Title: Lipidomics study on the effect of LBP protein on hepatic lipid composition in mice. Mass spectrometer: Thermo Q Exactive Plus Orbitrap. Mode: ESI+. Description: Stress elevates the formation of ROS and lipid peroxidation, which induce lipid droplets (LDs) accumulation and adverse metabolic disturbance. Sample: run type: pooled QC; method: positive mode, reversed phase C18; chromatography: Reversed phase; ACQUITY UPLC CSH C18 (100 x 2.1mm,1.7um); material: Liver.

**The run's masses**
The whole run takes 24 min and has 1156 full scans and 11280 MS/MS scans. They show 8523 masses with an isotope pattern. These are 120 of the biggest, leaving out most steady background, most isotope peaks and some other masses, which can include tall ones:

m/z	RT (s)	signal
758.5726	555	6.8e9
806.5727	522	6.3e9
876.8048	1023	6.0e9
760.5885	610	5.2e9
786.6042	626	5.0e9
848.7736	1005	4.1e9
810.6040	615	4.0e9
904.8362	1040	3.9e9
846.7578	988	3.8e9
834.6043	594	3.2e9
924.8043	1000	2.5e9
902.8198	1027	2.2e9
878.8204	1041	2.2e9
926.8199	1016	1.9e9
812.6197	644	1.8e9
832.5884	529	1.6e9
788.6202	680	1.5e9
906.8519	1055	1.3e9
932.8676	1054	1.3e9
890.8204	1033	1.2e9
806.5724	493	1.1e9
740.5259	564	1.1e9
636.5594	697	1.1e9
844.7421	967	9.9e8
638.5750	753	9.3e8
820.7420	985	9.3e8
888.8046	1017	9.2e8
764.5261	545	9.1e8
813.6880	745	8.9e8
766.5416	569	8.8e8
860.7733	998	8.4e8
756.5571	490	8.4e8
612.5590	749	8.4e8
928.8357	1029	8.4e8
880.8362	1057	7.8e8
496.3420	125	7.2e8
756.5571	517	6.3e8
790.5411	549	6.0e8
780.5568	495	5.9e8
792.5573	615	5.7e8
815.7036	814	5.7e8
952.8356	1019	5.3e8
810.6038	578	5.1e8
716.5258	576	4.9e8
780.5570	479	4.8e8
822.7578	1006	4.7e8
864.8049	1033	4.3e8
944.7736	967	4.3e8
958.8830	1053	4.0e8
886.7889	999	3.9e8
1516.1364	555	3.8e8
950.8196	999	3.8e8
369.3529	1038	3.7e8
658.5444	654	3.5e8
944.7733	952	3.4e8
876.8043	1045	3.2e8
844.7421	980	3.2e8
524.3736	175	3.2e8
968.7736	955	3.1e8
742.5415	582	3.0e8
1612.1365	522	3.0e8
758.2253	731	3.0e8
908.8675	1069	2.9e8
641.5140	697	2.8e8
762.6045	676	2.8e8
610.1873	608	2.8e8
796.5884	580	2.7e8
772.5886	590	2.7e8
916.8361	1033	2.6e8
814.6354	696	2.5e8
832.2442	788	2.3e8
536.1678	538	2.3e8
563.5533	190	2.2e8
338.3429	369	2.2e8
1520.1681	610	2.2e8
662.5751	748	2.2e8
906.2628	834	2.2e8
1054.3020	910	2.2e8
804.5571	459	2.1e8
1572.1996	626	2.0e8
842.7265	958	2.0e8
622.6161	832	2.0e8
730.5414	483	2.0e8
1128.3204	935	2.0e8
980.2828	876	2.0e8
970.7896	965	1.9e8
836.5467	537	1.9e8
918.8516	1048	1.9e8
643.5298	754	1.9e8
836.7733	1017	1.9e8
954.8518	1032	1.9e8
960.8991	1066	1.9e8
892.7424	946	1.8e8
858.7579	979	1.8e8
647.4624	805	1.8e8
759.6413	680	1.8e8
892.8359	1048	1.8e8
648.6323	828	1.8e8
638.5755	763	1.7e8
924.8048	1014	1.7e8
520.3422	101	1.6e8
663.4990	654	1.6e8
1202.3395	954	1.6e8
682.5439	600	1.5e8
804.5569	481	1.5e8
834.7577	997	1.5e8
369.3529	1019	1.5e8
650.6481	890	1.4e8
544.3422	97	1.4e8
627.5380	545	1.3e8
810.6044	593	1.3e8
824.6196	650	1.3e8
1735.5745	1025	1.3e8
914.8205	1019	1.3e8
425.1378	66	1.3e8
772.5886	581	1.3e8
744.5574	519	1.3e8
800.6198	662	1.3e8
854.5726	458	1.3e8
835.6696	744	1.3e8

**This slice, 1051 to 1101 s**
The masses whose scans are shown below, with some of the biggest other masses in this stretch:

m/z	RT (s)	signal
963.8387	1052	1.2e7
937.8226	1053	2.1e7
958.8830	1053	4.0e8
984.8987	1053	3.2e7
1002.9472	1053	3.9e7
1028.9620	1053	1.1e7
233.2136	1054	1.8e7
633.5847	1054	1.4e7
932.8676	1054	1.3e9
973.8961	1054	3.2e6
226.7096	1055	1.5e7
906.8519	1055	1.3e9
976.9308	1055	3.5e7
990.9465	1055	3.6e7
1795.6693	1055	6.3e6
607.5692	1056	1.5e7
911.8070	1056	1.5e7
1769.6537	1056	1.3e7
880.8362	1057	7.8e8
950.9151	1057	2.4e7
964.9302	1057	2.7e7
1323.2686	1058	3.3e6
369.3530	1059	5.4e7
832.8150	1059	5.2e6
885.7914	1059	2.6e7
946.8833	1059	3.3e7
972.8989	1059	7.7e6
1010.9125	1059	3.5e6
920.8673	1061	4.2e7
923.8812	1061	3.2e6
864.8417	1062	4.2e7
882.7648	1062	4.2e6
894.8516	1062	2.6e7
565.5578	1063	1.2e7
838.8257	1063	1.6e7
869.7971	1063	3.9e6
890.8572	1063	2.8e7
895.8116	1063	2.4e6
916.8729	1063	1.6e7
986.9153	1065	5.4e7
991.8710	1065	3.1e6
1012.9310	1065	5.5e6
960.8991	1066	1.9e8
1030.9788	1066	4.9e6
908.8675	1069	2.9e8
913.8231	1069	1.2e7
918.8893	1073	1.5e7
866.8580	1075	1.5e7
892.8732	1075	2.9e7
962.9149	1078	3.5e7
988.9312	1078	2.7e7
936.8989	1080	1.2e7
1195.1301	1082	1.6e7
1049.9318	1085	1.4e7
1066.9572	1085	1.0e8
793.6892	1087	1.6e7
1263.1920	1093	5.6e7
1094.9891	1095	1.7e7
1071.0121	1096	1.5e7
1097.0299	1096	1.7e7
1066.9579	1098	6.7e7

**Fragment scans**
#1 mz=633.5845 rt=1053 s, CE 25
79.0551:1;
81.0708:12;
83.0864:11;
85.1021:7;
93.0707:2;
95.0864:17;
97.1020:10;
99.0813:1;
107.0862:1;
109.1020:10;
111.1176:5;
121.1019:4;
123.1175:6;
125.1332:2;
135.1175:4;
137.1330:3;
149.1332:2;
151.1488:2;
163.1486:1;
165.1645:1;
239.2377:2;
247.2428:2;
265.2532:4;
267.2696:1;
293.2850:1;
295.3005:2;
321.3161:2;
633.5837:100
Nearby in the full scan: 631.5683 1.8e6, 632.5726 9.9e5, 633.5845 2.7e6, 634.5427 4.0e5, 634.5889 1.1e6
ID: Ion formula C41H77O4+; adduct and structure open. Estimated probability 0.94. Likely class: Glycerolipids.
Peak formulas, by exact mass: 633.5837 precursor | 165.1645 C12H21+ | 163.1486 C12H19+ | 151.1488 C11H19+ | 149.1332 C11H17+ | 137.1330 C10H17+ | 135.1175 C10H15+ | 125.1332 C9H17+ | 123.1175 C9H15+ | 111.1176 C8H15+ | 109.1020 C8H13+ | 107.0862 C8H11+ | 97.1020 C7H13+ | 95.0864 C7H11+ | 93.0707 C7H9+ | 85.1021 C6H13+ | 83.0864 C6H11+ | 81.0708 C6H9+ | 79.0551 C6H7+

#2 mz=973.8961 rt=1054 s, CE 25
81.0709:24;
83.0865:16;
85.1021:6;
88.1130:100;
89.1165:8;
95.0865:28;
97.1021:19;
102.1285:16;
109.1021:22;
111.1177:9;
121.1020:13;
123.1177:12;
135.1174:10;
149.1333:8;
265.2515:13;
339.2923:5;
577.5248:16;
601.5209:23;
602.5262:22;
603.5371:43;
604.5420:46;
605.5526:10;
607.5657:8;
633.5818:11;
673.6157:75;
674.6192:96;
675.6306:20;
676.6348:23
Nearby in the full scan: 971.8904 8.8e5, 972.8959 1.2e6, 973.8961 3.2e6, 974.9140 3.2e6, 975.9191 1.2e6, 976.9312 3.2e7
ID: Ion formula C61H117N2O6+; adduct and structure open. This ion alone may not settle the call. Estimated probability 0.94.
Peak formulas, by exact mass: 675.6306 C39H83N2O6+ | 673.6157 C39H81N2O6+ | 633.5818 C36H77N2O6+ | 605.5526 C34H73N2O6+ | 603.5371 C34H71N2O6+ | 601.5209 C34H69N2O6+ | 577.5248 C37H69O4+ | 339.2923 C21H39O3+ | 149.1333 C11H17+ | 135.1174 C10H15+ | 123.1177 C9H15+ | 111.1177 C8H15+ | 109.1021 C8H13+ | 102.1285 C6H16N+ | 97.1021 C7H13+ | 95.0865 C7H11+ | 88.1130 C5H14N+ | 85.1021 C6H13+ | 83.0865 C6H11+ | 81.0709 C6H9+

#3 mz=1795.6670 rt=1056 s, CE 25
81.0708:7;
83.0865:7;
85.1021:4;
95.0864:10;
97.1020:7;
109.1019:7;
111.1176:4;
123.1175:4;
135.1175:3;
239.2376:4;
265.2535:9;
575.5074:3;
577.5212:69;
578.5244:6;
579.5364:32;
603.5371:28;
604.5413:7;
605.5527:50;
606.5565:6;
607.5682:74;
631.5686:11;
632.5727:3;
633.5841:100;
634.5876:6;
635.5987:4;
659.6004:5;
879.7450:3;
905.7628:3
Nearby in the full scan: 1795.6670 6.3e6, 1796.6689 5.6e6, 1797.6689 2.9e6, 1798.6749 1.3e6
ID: Best ion formula, uncertain: C114H220NO12+. This ion alone may not settle the call. Much of the strong signal is not assigned to this ion.

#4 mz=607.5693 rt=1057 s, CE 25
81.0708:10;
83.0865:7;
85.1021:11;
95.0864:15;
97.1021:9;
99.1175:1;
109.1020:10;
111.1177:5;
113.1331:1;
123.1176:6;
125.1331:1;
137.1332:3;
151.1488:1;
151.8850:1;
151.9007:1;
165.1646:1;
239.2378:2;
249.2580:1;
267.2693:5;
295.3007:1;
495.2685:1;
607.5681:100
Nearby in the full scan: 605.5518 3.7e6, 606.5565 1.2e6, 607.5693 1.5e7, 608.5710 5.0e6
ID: Best ion formula, uncertain: C39H75O4+.
Peak formulas, by exact mass: 607.5681 precursor | 267.2693 C18H35O+ | 165.1646 C12H21+ | 151.1488 C11H19+ | 137.1332 C10H17+ | 125.1331 C9H17+ | 123.1176 C9H15+ | 111.1177 C8H15+ | 109.1020 C8H13+ | 99.1175 C7H15+ | 97.1021 C7H13+ | 95.0864 C7H11+ | 85.1021 C6H13+ | 83.0865 C6H11+ | 81.0708 C6H9+

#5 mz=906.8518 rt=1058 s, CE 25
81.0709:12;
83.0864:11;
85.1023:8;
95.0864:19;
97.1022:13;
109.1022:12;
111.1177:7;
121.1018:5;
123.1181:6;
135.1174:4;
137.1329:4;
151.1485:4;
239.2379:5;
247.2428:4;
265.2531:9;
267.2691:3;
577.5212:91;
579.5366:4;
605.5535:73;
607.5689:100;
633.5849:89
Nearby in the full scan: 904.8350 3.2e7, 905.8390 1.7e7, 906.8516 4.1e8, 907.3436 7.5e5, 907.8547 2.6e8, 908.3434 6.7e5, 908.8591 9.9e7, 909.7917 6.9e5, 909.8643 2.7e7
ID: triacylglycerol; TG 54:1; C57H108O6; [M+NH4]+.
Peak formulas, by exact mass: 633.5849 C41H77O4+ | 607.5689 C39H75O4+ | 605.5535 C39H73O4+ | 135.1174 C10H15+ | 123.1181 C9H15+ | 111.1177 C8H15+ | 109.1022 C8H13+ | 97.1022 C7H13+ | 95.0864 C7H11+ | 85.1023 C6H13+ | 83.0864 C6H11+ | 81.0709 C6H9+

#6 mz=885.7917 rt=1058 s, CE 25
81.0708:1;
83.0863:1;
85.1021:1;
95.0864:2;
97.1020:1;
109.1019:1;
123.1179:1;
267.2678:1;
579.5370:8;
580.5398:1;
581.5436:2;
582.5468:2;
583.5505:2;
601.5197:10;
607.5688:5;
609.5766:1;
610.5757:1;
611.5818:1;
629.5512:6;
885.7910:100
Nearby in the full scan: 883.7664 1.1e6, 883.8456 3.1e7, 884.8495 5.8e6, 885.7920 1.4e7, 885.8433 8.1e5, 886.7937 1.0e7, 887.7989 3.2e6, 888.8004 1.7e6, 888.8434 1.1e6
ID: Best ion formula, uncertain: C55H106NaO6+.
Peak formulas, by exact mass: 885.7910 precursor | 629.5512 C39H74NaO4+ | 601.5197 C37H70NaO4+ | 579.5370 C35H72NaO4+ | 123.1179 C9H15+ | 109.1019 C8H13+ | 97.1020 C7H13+ | 95.0864 C7H11+ | 85.1021 C6H13+ | 83.0863 C6H11+ | 81.0708 C6H9+

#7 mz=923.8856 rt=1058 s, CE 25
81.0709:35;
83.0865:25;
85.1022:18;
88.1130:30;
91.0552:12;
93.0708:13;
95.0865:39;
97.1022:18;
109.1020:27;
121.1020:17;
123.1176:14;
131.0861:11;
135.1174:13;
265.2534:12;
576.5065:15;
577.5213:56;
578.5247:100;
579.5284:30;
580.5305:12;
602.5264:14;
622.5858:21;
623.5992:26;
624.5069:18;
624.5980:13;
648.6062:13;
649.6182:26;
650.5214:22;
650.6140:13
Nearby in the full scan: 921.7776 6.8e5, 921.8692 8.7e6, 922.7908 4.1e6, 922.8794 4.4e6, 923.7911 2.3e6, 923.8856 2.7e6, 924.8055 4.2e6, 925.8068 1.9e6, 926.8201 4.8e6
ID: Best ion formula, uncertain: C58H116NO6+. Estimated probability 0.90. Likely class: Glycerolipids. The selected precursor is its M+1 isotope peak.

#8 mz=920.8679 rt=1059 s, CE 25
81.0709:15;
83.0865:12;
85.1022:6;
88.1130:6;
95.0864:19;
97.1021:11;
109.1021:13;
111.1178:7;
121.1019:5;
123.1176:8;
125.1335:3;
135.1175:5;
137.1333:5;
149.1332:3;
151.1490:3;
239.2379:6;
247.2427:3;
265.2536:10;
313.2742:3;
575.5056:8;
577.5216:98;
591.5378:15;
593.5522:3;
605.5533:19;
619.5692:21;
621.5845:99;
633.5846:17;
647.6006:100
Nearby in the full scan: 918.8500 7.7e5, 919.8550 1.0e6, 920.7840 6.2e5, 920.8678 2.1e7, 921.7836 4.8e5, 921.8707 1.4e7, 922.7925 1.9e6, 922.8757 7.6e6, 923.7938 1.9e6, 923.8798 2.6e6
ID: triacylglycerol; TG 55:1; C58H110O6; [M+NH4]+. Sum composition; the individual chains are not resolved.
Peak formulas, by exact mass: 647.6006 C42H79O4+ | 633.5846 C41H77O4+ | 621.5845 C40H77O4+ | 619.5692 C40H75O4+ | 605.5533 C39H73O4+ | 591.5378 C38H71O4+ | 577.5216 C37H69O4+ | 137.1333 C10H17+ | 135.1175 C10H15+ | 123.1176 C9H15+ | 111.1178 C8H15+ | 109.1021 C8H13+ | 97.1021 C7H13+ | 95.0864 C7H11+ | 88.1130 C5H14N+ | 85.1022 C6H13+ | 83.0865 C6H11+ | 81.0709 C6H9+

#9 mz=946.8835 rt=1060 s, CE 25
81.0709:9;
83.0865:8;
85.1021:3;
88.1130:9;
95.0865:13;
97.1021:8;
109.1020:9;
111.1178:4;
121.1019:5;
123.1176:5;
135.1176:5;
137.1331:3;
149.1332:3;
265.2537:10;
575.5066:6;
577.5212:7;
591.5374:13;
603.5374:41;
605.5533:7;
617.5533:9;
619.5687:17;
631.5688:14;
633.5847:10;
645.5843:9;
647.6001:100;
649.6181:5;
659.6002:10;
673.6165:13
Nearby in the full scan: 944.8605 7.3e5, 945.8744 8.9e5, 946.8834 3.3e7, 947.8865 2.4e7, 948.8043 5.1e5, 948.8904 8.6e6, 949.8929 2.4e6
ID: [M+NH4]+ of TG 57:2, C60H112O6 (rule-based lipid annotation).
Peak formulas, by exact mass: 673.6165 C44H81O4+ | 659.6002 C43H79O4+ | 649.6181 C42H81O4+ | 647.6001 C42H79O4+ | 645.5843 C42H77O4+ | 633.5847 C41H77O4+ | 631.5688 C41H75O4+ | 619.5687 C40H75O4+ | 617.5533 C40H73O4+ | 605.5533 C39H73O4+ | 603.5374 C39H71O4+ | 591.5374 C38H71O4+ | 575.5066 C37H67O4+ | 265.2537 C18H33O+ | 135.1176 C10H15+ | 123.1176 C9H15+ | 111.1178 C8H15+ | 109.1020 C8H13+ | 97.1021 C7H13+ | 95.0865 C7H11+ | 88.1130 C5H14N+ | 83.0865 C6H11+ | 81.0709 C6H9+

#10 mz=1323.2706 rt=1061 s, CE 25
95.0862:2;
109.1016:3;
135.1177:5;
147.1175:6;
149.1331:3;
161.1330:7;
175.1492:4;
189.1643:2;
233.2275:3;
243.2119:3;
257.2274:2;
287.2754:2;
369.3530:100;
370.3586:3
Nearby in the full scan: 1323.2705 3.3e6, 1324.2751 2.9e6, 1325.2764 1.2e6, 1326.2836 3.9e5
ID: Fragments with one fitting formula: 147.1175 C11H15+, 135.1177 C10H15+. No confident formula. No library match.

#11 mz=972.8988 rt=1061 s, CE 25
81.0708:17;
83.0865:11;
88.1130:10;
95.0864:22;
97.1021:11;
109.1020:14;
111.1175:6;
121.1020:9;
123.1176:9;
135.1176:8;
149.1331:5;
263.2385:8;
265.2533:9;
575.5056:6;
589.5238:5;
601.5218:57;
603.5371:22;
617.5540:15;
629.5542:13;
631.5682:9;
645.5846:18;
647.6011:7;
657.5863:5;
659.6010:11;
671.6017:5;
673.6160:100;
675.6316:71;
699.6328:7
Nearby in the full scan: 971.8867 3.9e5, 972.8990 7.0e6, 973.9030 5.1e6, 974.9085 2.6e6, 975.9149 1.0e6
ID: Likely formula C62H114O6 ([M+NH4]+, ion C62H118NO6+). Estimated probability 0.96. Likely class: Glycerolipids.
Peak formulas, by exact mass: 699.6328 C46H83O4+ | 675.6316 C44H83O4+ | 673.6160 C44H81O4+ | 671.6017 C44H79O4+ | 659.6010 C43H79O4+ | 657.5863 C43H77O4+ | 647.6011 C42H79O4+ | 645.5846 C42H77O4+ | 629.5542 C41H73O4+ | 617.5540 C40H73O4+ | 601.5218 C39H69O4+ | 589.5238 C38H69O4+ | 263.2385 C18H31O+ | 149.1331 C11H17+ | 135.1176 C10H15+ | 123.1176 C9H15+ | 111.1175 C8H15+ | 109.1020 C8H13+ | 97.1021 C7H13+ | 95.0864 C7H11+ | 83.0865 C6H11+ | 81.0708 C6H9+

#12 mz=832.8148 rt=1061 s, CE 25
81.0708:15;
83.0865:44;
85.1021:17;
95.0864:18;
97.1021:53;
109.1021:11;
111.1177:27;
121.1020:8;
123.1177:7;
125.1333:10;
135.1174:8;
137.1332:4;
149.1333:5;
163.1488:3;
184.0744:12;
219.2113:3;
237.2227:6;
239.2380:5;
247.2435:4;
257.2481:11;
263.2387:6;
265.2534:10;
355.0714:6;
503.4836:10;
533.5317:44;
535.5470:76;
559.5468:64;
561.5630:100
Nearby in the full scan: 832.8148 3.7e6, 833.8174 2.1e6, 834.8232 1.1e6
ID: Likely formula C54H102O4 ([M+NH4]+, ion C54H106NO4+). Estimated probability 0.75.
Peak formulas, by exact mass: 561.5630 C38H73O2+ | 533.5317 C36H69O2+ | 263.2387 C18H31O+ | 247.2435 C18H31+ | 239.2380 C16H31O+ | 237.2227 C16H29O+ | 149.1333 C11H17+ | 135.1174 C10H15+ | 125.1333 C9H17+ | 123.1177 C9H15+ | 111.1177 C8H15+ | 109.1021 C8H13+ | 97.1021 C7H13+ | 95.0864 C7H11+ | 85.1021 C6H13+ | 83.0865 C6H11+ | 81.0708 C6H9+

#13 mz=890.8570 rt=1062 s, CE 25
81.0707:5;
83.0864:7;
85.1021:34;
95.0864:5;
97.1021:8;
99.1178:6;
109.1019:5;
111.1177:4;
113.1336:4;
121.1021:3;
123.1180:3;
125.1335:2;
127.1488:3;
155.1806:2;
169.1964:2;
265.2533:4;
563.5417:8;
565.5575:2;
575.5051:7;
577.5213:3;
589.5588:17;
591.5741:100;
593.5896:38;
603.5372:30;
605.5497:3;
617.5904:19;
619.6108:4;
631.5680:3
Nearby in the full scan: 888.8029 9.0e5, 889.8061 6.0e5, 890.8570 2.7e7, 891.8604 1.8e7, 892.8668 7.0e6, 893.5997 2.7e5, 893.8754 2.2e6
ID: Best ion formula, uncertain: C57H112NO5+.
Peak formulas, by exact mass: 617.5904 C41H77O3+ | 593.5896 C39H77O3+ | 591.5741 C39H75O3+ | 589.5588 C39H73O3+ | 111.1177 C8H15+ | 109.1019 C8H13+ | 99.1178 C7H15+ | 97.1021 C7H13+ | 95.0864 C7H11+ | 85.1021 C6H13+ | 83.0864 C6H11+ | 81.0707 C6H9+

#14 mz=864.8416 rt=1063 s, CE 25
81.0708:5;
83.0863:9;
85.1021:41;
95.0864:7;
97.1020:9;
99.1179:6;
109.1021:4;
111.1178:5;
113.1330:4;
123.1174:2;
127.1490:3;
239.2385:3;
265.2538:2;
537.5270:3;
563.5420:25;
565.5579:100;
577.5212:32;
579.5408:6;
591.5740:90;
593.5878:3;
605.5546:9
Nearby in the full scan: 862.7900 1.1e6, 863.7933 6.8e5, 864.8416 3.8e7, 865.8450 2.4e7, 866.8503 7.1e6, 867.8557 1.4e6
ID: Likely formula C55H106O5 ([M+NH4]+, ion C55H110NO5+). Estimated probability 0.99. Likely class: Glycerolipids.
Peak formulas, by exact mass: 591.5740 C39H75O3+ | 579.5408 C37H71O4+ | 565.5579 C37H73O3+ | 111.1178 C8H15+ | 99.1179 C7H15+ | 97.1020 C7H13+ | 95.0864 C7H11+ | 85.1021 C6H13+ | 83.0863 C6H11+ | 81.0708 C6H9+

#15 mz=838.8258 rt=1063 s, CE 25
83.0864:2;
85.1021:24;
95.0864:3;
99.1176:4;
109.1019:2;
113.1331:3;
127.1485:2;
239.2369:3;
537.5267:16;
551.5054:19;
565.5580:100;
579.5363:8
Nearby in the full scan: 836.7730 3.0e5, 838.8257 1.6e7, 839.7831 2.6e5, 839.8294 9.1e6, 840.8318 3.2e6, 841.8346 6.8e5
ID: Likely formula C53H104O5 ([M+NH4]+, ion C53H108NO5+). Estimated probability 0.99. Likely class: Glycerolipids.
Peak formulas, by exact mass: 565.5580 C37H73O3+ | 537.5267 C35H69O3+ | 99.1176 C7H15+ | 85.1021 C6H13+

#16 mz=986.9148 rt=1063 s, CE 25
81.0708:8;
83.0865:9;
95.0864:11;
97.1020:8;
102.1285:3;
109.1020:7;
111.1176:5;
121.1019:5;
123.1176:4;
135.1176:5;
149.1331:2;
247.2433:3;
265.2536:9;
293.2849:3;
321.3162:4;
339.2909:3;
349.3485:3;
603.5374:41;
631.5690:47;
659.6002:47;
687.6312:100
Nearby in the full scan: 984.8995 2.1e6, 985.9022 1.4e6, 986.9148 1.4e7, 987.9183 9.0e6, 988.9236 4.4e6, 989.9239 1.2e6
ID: triacylglycerol; TG 60:3; C63H116O6; [M+NH4]+. Only the total of carbons and double bonds is known.
Peak formulas, by exact mass: 659.6002 C43H79O4+ | 631.5690 C41H75O4+ | 603.5374 C39H71O4+ | 135.1176 C10H15+ | 111.1176 C8H15+ | 109.1020 C8H13+ | 97.1020 C7H13+ | 95.0864 C7H11+ | 83.0865 C6H11+ | 81.0708 C6H9+

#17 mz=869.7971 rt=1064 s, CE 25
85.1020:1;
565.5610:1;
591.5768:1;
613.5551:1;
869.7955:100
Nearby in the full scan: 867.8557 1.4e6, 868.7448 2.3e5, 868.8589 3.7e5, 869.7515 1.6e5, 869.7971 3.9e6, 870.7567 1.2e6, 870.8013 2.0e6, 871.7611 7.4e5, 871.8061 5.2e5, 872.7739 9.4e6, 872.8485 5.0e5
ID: Comes out with scan 14, and together they fit one molecule, C55H106O5, as [M+NH4]+ there and [M+Na]+ here. The ion is then C55H106NaO5+.
Peak formulas, by exact mass: 869.7955 precursor | 591.5768 C39H75O3+ | 565.5610 C37H73O3+ | 85.1020 C6H13+

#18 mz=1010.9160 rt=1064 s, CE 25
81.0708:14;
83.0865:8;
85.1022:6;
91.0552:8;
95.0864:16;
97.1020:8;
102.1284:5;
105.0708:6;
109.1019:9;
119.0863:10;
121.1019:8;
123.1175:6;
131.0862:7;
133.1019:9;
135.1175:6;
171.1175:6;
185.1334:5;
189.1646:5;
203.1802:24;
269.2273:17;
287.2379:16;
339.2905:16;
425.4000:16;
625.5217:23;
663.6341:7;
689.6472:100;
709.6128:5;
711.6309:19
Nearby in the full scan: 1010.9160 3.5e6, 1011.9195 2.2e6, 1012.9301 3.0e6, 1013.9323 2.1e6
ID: triacylglycerol; TG 62:5; C65H116O6; [M+NH4]+.
Peak formulas, by exact mass: 689.6472 C45H85O4+ | 663.6341 C43H83O4+ | 625.5217 C41H69O4+ | 203.1802 C15H23+ | 189.1646 C14H21+ | 185.1334 C14H17+ | 171.1175 C13H15+ | 135.1175 C10H15+ | 133.1019 C10H13+ | 131.0862 C10H11+ | 123.1175 C9H15+ | 119.0863 C9H11+ | 109.1019 C8H13+ | 105.0708 C8H9+ | 102.1284 C6H16N+ | 97.1020 C7H13+ | 95.0864 C7H11+ | 91.0552 C7H7+ | 85.1022 C6H13+ | 83.0865 C6H11+ | 81.0708 C6H9+

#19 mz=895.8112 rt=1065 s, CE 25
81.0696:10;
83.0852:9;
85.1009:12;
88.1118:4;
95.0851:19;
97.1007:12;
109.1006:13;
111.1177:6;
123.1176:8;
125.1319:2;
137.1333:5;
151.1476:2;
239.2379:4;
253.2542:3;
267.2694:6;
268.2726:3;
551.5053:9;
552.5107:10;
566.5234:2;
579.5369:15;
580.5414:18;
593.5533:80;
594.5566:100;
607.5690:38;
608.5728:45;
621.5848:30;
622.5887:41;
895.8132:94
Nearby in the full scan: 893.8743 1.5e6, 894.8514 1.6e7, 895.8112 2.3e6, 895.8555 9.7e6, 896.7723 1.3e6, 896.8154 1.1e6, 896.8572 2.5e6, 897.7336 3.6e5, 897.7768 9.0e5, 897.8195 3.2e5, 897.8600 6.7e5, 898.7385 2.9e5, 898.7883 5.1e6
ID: Best ion formula, uncertain: C57H108NaO5+. This ion alone may not settle the call. The spectrum may be mixed.

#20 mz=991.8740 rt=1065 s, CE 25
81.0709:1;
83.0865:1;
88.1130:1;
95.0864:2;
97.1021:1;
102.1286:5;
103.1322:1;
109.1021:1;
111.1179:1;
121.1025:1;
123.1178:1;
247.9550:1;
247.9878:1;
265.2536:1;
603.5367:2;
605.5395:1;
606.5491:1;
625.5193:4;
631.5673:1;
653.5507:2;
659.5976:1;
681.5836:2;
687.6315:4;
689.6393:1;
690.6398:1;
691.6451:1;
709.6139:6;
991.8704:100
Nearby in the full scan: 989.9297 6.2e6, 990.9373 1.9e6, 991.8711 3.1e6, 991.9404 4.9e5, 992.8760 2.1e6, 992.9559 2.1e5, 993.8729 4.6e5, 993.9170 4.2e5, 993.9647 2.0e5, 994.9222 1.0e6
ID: Comes out with scan 16, and the two masses fit one molecule, C63H116O6, as [M+NH4]+ there and [M+Na]+ here. That would make the ion C63H116NaO6+.
Peak formulas, by exact mass: 991.8704 precursor | 709.6139 C45H82NaO4+ | 691.6451 C48H83O2+ | 681.5836 C43H78NaO4+ | 659.5976 C41H80NaO4+ | 653.5507 C41H74NaO4+ | 631.5673 C39H76NaO4+ | 625.5193 C39H70NaO4+ | 603.5367 C37H72NaO4+ | 123.1178 C9H15+ | 111.1179 C8H15+ | 109.1021 C8H13+ | 97.1021 C7H13+ | 95.0864 C7H11+ | 83.0865 C6H11+ | 81.0709 C6H9+

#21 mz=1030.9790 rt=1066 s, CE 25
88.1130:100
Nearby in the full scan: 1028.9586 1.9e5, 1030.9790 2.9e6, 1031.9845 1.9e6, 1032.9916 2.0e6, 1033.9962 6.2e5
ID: Best ion formula, uncertain: C66H128NO6+. Estimated probability 0.83.

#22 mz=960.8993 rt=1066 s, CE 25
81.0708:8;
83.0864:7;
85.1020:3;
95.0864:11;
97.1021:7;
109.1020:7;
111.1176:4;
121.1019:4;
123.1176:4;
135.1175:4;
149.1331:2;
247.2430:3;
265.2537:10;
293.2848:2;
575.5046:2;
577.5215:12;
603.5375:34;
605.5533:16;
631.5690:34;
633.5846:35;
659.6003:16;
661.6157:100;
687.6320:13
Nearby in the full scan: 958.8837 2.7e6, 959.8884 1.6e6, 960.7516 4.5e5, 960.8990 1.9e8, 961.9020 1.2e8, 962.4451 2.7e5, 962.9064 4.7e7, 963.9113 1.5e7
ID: [M+NH4]+ of TG 58:2, C61H114O6 (rule-based lipid annotation).
Peak formulas, by exact mass: 687.6320 C45H83O4+ | 661.6157 C43H81O4+ | 659.6003 C43H79O4+ | 633.5846 C41H77O4+ | 631.5690 C41H75O4+ | 605.5533 C39H73O4+ | 603.5375 C39H71O4+ | 577.5215 C37H69O4+ | 135.1175 C10H15+ | 123.1176 C9H15+ | 109.1020 C8H13+ | 97.1021 C7H13+ | 95.0864 C7H11+ | 83.0864 C6H11+ | 81.0708 C6H9+

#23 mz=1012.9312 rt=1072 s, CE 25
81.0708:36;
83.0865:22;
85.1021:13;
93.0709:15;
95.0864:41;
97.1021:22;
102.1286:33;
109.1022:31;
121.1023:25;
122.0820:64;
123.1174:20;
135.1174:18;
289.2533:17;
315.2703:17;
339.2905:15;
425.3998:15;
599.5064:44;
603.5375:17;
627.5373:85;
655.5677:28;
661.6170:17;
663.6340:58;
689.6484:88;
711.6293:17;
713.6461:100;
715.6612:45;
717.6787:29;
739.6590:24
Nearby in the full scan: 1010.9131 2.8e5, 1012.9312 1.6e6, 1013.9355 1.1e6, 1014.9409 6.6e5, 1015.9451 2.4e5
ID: Ion formula C65H122NO6+; adduct and structure open. Estimated probability 0.98. Likely class: Glycerolipids.
Peak formulas, by exact mass: 717.6787 C47H89O4+ | 689.6484 C45H85O4+ | 663.6340 C43H83O4+ | 661.6170 C43H81O4+ | 627.5373 C41H71O4+ | 603.5375 C39H71O4+ | 599.5064 C39H67O4+ | 315.2703 C22H35O+ | 135.1174 C10H15+ | 123.1174 C9H15+ | 109.1022 C8H13+ | 97.1021 C7H13+ | 95.0864 C7H11+ | 93.0709 C7H9+ | 85.1021 C6H13+ | 83.0865 C6H11+ | 81.0708 C6H9+

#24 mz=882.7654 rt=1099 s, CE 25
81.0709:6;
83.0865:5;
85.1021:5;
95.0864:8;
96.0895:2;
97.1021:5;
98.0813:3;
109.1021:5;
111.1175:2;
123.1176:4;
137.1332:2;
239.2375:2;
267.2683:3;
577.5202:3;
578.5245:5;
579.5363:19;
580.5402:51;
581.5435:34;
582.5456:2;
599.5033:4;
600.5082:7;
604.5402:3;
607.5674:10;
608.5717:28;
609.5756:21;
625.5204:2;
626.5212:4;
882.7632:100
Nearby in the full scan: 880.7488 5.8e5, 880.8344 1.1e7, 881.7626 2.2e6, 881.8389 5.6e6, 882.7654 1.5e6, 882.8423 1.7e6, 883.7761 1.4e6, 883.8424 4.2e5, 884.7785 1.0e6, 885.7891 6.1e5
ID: Ion formula C55H102NaO6+; adduct and structure open. The selected precursor is its M+1 isotope peak. The spectrum may be mixed.

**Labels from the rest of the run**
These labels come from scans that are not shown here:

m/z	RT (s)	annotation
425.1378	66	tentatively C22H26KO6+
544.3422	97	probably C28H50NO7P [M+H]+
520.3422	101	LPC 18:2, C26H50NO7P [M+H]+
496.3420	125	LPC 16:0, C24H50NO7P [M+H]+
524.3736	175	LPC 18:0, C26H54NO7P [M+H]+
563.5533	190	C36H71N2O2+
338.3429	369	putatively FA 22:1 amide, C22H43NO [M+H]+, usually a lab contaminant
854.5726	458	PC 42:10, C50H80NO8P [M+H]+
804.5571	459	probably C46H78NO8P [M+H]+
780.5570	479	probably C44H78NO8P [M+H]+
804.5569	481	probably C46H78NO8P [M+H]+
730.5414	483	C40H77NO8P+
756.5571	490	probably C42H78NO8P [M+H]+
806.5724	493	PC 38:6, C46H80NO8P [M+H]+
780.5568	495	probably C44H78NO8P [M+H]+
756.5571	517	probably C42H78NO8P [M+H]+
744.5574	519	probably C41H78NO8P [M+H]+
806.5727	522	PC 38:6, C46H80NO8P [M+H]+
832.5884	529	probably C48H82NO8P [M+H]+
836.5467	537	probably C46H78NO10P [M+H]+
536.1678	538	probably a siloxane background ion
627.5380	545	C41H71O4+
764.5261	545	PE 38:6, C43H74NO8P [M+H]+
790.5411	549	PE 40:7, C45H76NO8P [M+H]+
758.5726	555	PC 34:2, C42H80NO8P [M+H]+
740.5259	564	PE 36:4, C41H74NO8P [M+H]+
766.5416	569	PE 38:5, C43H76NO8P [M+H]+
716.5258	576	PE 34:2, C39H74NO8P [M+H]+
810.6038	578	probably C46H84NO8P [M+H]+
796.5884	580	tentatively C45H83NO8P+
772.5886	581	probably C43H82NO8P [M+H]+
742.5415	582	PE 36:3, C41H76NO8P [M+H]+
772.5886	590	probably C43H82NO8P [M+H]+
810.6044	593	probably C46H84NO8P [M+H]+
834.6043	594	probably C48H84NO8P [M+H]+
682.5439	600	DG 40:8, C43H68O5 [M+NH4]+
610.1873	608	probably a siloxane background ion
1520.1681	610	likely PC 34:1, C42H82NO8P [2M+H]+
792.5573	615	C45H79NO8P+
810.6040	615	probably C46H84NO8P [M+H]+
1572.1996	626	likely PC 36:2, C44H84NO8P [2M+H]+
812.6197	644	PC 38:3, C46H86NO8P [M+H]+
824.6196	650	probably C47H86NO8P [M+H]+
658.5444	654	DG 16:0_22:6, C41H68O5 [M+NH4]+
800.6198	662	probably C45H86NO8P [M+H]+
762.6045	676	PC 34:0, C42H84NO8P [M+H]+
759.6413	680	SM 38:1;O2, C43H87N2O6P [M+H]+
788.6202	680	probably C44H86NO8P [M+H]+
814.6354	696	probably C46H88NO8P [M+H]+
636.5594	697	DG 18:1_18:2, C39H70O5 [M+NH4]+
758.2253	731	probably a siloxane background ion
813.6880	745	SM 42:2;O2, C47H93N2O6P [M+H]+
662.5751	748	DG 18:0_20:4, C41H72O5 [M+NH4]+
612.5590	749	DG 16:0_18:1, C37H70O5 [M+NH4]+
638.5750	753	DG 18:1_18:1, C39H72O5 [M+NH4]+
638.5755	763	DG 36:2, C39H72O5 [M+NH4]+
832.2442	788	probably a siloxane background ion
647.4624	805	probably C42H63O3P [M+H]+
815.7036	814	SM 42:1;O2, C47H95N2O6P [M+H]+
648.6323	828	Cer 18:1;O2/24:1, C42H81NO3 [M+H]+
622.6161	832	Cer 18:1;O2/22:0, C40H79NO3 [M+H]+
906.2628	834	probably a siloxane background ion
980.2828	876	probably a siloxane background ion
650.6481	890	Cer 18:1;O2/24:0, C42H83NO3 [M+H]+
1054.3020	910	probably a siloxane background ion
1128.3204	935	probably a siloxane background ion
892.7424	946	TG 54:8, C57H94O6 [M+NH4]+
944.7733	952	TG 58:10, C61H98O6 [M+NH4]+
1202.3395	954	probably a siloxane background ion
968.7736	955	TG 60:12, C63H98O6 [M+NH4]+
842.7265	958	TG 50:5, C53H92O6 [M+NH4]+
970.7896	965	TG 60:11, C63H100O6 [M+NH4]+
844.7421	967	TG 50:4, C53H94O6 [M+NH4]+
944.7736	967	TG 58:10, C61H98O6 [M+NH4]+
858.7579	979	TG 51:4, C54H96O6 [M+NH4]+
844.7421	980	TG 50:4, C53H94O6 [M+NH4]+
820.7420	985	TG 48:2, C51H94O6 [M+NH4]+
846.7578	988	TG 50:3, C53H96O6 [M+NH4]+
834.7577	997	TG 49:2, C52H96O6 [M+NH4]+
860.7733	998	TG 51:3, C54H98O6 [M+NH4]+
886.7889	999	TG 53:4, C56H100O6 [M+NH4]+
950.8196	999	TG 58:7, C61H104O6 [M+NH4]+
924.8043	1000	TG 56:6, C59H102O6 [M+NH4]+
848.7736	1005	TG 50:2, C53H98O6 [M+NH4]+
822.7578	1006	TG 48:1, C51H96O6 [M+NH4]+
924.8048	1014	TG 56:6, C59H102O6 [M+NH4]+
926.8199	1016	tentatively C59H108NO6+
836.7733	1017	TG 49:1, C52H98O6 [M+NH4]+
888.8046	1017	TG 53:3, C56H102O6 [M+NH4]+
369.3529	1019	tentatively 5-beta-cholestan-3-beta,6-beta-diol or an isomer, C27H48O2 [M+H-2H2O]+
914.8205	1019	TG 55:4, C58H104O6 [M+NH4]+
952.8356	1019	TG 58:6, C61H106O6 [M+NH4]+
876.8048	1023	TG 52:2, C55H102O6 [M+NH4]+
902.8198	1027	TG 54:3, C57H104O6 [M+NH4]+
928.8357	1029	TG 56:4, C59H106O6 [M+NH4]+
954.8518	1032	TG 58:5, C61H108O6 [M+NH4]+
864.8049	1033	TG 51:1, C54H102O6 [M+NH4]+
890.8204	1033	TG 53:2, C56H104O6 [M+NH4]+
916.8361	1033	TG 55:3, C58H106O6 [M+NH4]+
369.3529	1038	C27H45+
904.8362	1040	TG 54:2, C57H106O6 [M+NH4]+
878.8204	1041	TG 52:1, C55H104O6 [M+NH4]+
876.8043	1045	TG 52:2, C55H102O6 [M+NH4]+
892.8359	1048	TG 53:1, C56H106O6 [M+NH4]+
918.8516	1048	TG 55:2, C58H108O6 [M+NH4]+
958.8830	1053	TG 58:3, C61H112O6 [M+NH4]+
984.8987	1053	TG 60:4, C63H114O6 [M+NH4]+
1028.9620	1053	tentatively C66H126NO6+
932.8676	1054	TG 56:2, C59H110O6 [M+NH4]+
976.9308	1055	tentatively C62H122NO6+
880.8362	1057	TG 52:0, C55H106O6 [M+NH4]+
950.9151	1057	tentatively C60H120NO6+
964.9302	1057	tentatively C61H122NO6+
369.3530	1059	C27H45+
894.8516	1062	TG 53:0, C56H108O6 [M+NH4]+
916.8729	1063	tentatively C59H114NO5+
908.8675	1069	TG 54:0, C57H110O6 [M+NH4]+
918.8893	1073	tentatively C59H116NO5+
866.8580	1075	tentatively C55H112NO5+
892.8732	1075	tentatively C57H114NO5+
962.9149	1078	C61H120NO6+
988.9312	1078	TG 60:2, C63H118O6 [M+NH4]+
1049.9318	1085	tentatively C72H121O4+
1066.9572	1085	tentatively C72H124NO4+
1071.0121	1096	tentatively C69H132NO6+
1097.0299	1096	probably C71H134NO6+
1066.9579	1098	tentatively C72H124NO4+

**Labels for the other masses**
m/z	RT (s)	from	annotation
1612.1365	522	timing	probably [2M+H]+ of the molecule that gives 806.5727 (PC 38:6)
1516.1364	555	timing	probably [2M+H]+ of the molecule that gives 758.5726 (PC 34:2)
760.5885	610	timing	probably [M+H]+ of the molecule that gives 1520.1681 (likely PC 34:1)
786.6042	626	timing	probably [M+H]+ of the molecule that gives 1572.1996 (likely PC 36:2)
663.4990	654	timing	probably [M+Na]+ of the molecule that gives 658.5444 (DG 16:0_22:6)
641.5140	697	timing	probably [M+Na]+ of the molecule that gives 636.5594 (DG 18:1_18:2)
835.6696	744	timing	probably [M+Na]+ of the molecule that gives 813.6880 (SM 42:2;O2)
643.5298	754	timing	probably [M+Na]+ of the molecule that gives 638.5750 (DG 18:1_18:1)
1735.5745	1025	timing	probably [2M+NH4]+ of the molecule that gives 876.8048 (TG 52:2)
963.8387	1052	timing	probably [M+Na]+ of the molecule that gives 958.8830 (TG 58:3)
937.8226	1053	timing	probably [M+Na]+ of the molecule that gives 932.8676 (TG 56:2)
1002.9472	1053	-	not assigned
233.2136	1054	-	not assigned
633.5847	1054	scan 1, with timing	C41H77O4+, probably an in-source fragment of the molecule that gives 906.8519 (TG 54:1)
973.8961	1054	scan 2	probably C61H117N2O6+
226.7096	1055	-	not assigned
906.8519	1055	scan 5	TG 54:1, C57H108O6 [M+NH4]+
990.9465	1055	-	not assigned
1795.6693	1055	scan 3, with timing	probably [2M+NH4]+ of the molecule that gives 906.8519 (TG 54:1)
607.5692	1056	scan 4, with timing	C39H75O4+, probably an in-source fragment of the molecule that gives 906.8519 (TG 54:1)
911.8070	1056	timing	probably [M+Na]+ of the molecule that gives 906.8519 (TG 54:1)
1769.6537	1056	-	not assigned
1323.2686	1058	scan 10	not assigned
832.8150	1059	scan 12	probably C54H102O4 [M+NH4]+
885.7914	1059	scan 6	tentatively C55H106NaO6+
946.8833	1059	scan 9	TG 57:2, C60H112O6 [M+NH4]+
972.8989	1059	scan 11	probably C62H114O6 [M+NH4]+
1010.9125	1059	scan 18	TG 62:5, C65H116O6 [M+NH4]+
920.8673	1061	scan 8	TG 55:1, C58H110O6 [M+NH4]+
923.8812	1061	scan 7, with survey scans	probably an isotope peak of 920.8673
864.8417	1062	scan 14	probably C55H106O5 [M+NH4]+
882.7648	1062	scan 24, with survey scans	probably an isotope peak of 881.7609
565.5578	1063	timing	probably an in-source fragment of the molecule that gives 864.8417 (C55H106O5)
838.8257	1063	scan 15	probably C53H104O5 [M+NH4]+
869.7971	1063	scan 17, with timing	probably [M+Na]+ of the molecule that gives 864.8417 (C55H106O5)
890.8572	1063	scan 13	tentatively C57H112NO5+
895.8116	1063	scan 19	tentatively C57H108NaO5+ (the spectrum may be mixed)
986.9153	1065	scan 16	TG 60:3, C63H116O6 [M+NH4]+
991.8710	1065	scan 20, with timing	probably [M+Na]+ of the molecule that gives 986.9153 (TG 60:3)
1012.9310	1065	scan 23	C65H122NO6+
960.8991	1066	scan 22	TG 58:2, C61H114O6 [M+NH4]+
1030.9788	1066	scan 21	tentatively C66H128NO6+
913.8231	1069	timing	probably [M+Na]+ of the molecule that gives 908.8675 (TG 54:0)
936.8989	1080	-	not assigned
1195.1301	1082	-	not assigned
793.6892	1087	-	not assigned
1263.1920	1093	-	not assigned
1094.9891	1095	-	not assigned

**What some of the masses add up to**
- At 522 s, 2 masses probably come from one molecule, PC 38:6 (C46H80NO8P): 806.5727 [M+H]+ and 1612.1365 [2M+H]+.
- At 555 s, 2 masses probably come from one molecule, PC 34:2 (C42H80NO8P): 758.5726 [M+H]+ and 1516.1364 [2M+H]+.
- At 610 s, 2 masses probably come from one molecule, likely PC 34:1 (C42H82NO8P): 1520.1681 [2M+H]+ and 760.5885 [M+H]+.
- At 626 s, 2 masses probably come from one molecule, likely PC 36:2 (C44H84NO8P): 1572.1996 [2M+H]+ and 786.6042 [M+H]+.
- At 654 s, 2 masses probably come from one molecule, DG 16:0_22:6 (C41H68O5): 658.5444 [M+NH4]+ and 663.4990 [M+Na]+.
- At 697 s, 2 masses probably come from one molecule, DG 18:1_18:2 (C39H70O5): 636.5594 [M+NH4]+ and 641.5140 [M+Na]+.
- At 745 s, 2 masses probably come from one molecule, SM 42:2;O2 (C47H93N2O6P): 813.6880 [M+H]+ and 835.6696 [M+Na]+.
- At 753 s, 2 masses probably come from one molecule, DG 18:1_18:1 (C39H72O5): 638.5750 [M+NH4]+ and 643.5298 [M+Na]+.
- At 1023 s, 2 masses probably come from one molecule, TG 52:2 (C55H102O6): 876.8048 [M+NH4]+ and 1735.5745 [2M+NH4]+.
- At 1053 s, 2 masses probably come from one molecule, TG 58:3 (C61H112O6): 958.8830 [M+NH4]+ and 963.8387 [M+Na]+.
- At 1054 s, 2 masses probably come from one molecule, TG 56:2 (C59H110O6): 932.8676 [M+NH4]+ and 937.8226 [M+Na]+.
- At 1055 s, 5 masses probably come from one molecule, TG 54:1 (C57H108O6): 906.8519 [M+NH4]+, 911.8070 [M+Na]+, 1795.6693 [2M+NH4]+, 607.5692 fragment and 633.5847 fragment.
- At 1062 s, 3 masses probably come from one molecule, C55H106O5: 864.8417 [M+NH4]+, 869.7971 [M+Na]+ and 565.5578 fragment.
- At 1065 s, 2 masses probably come from one molecule, TG 60:3 (C63H116O6): 986.9153 [M+NH4]+ and 991.8710 [M+Na]+.
- At 1069 s, 2 masses probably come from one molecule, TG 54:0 (C57H110O6): 908.8675 [M+NH4]+ and 913.8231 [M+Na]+.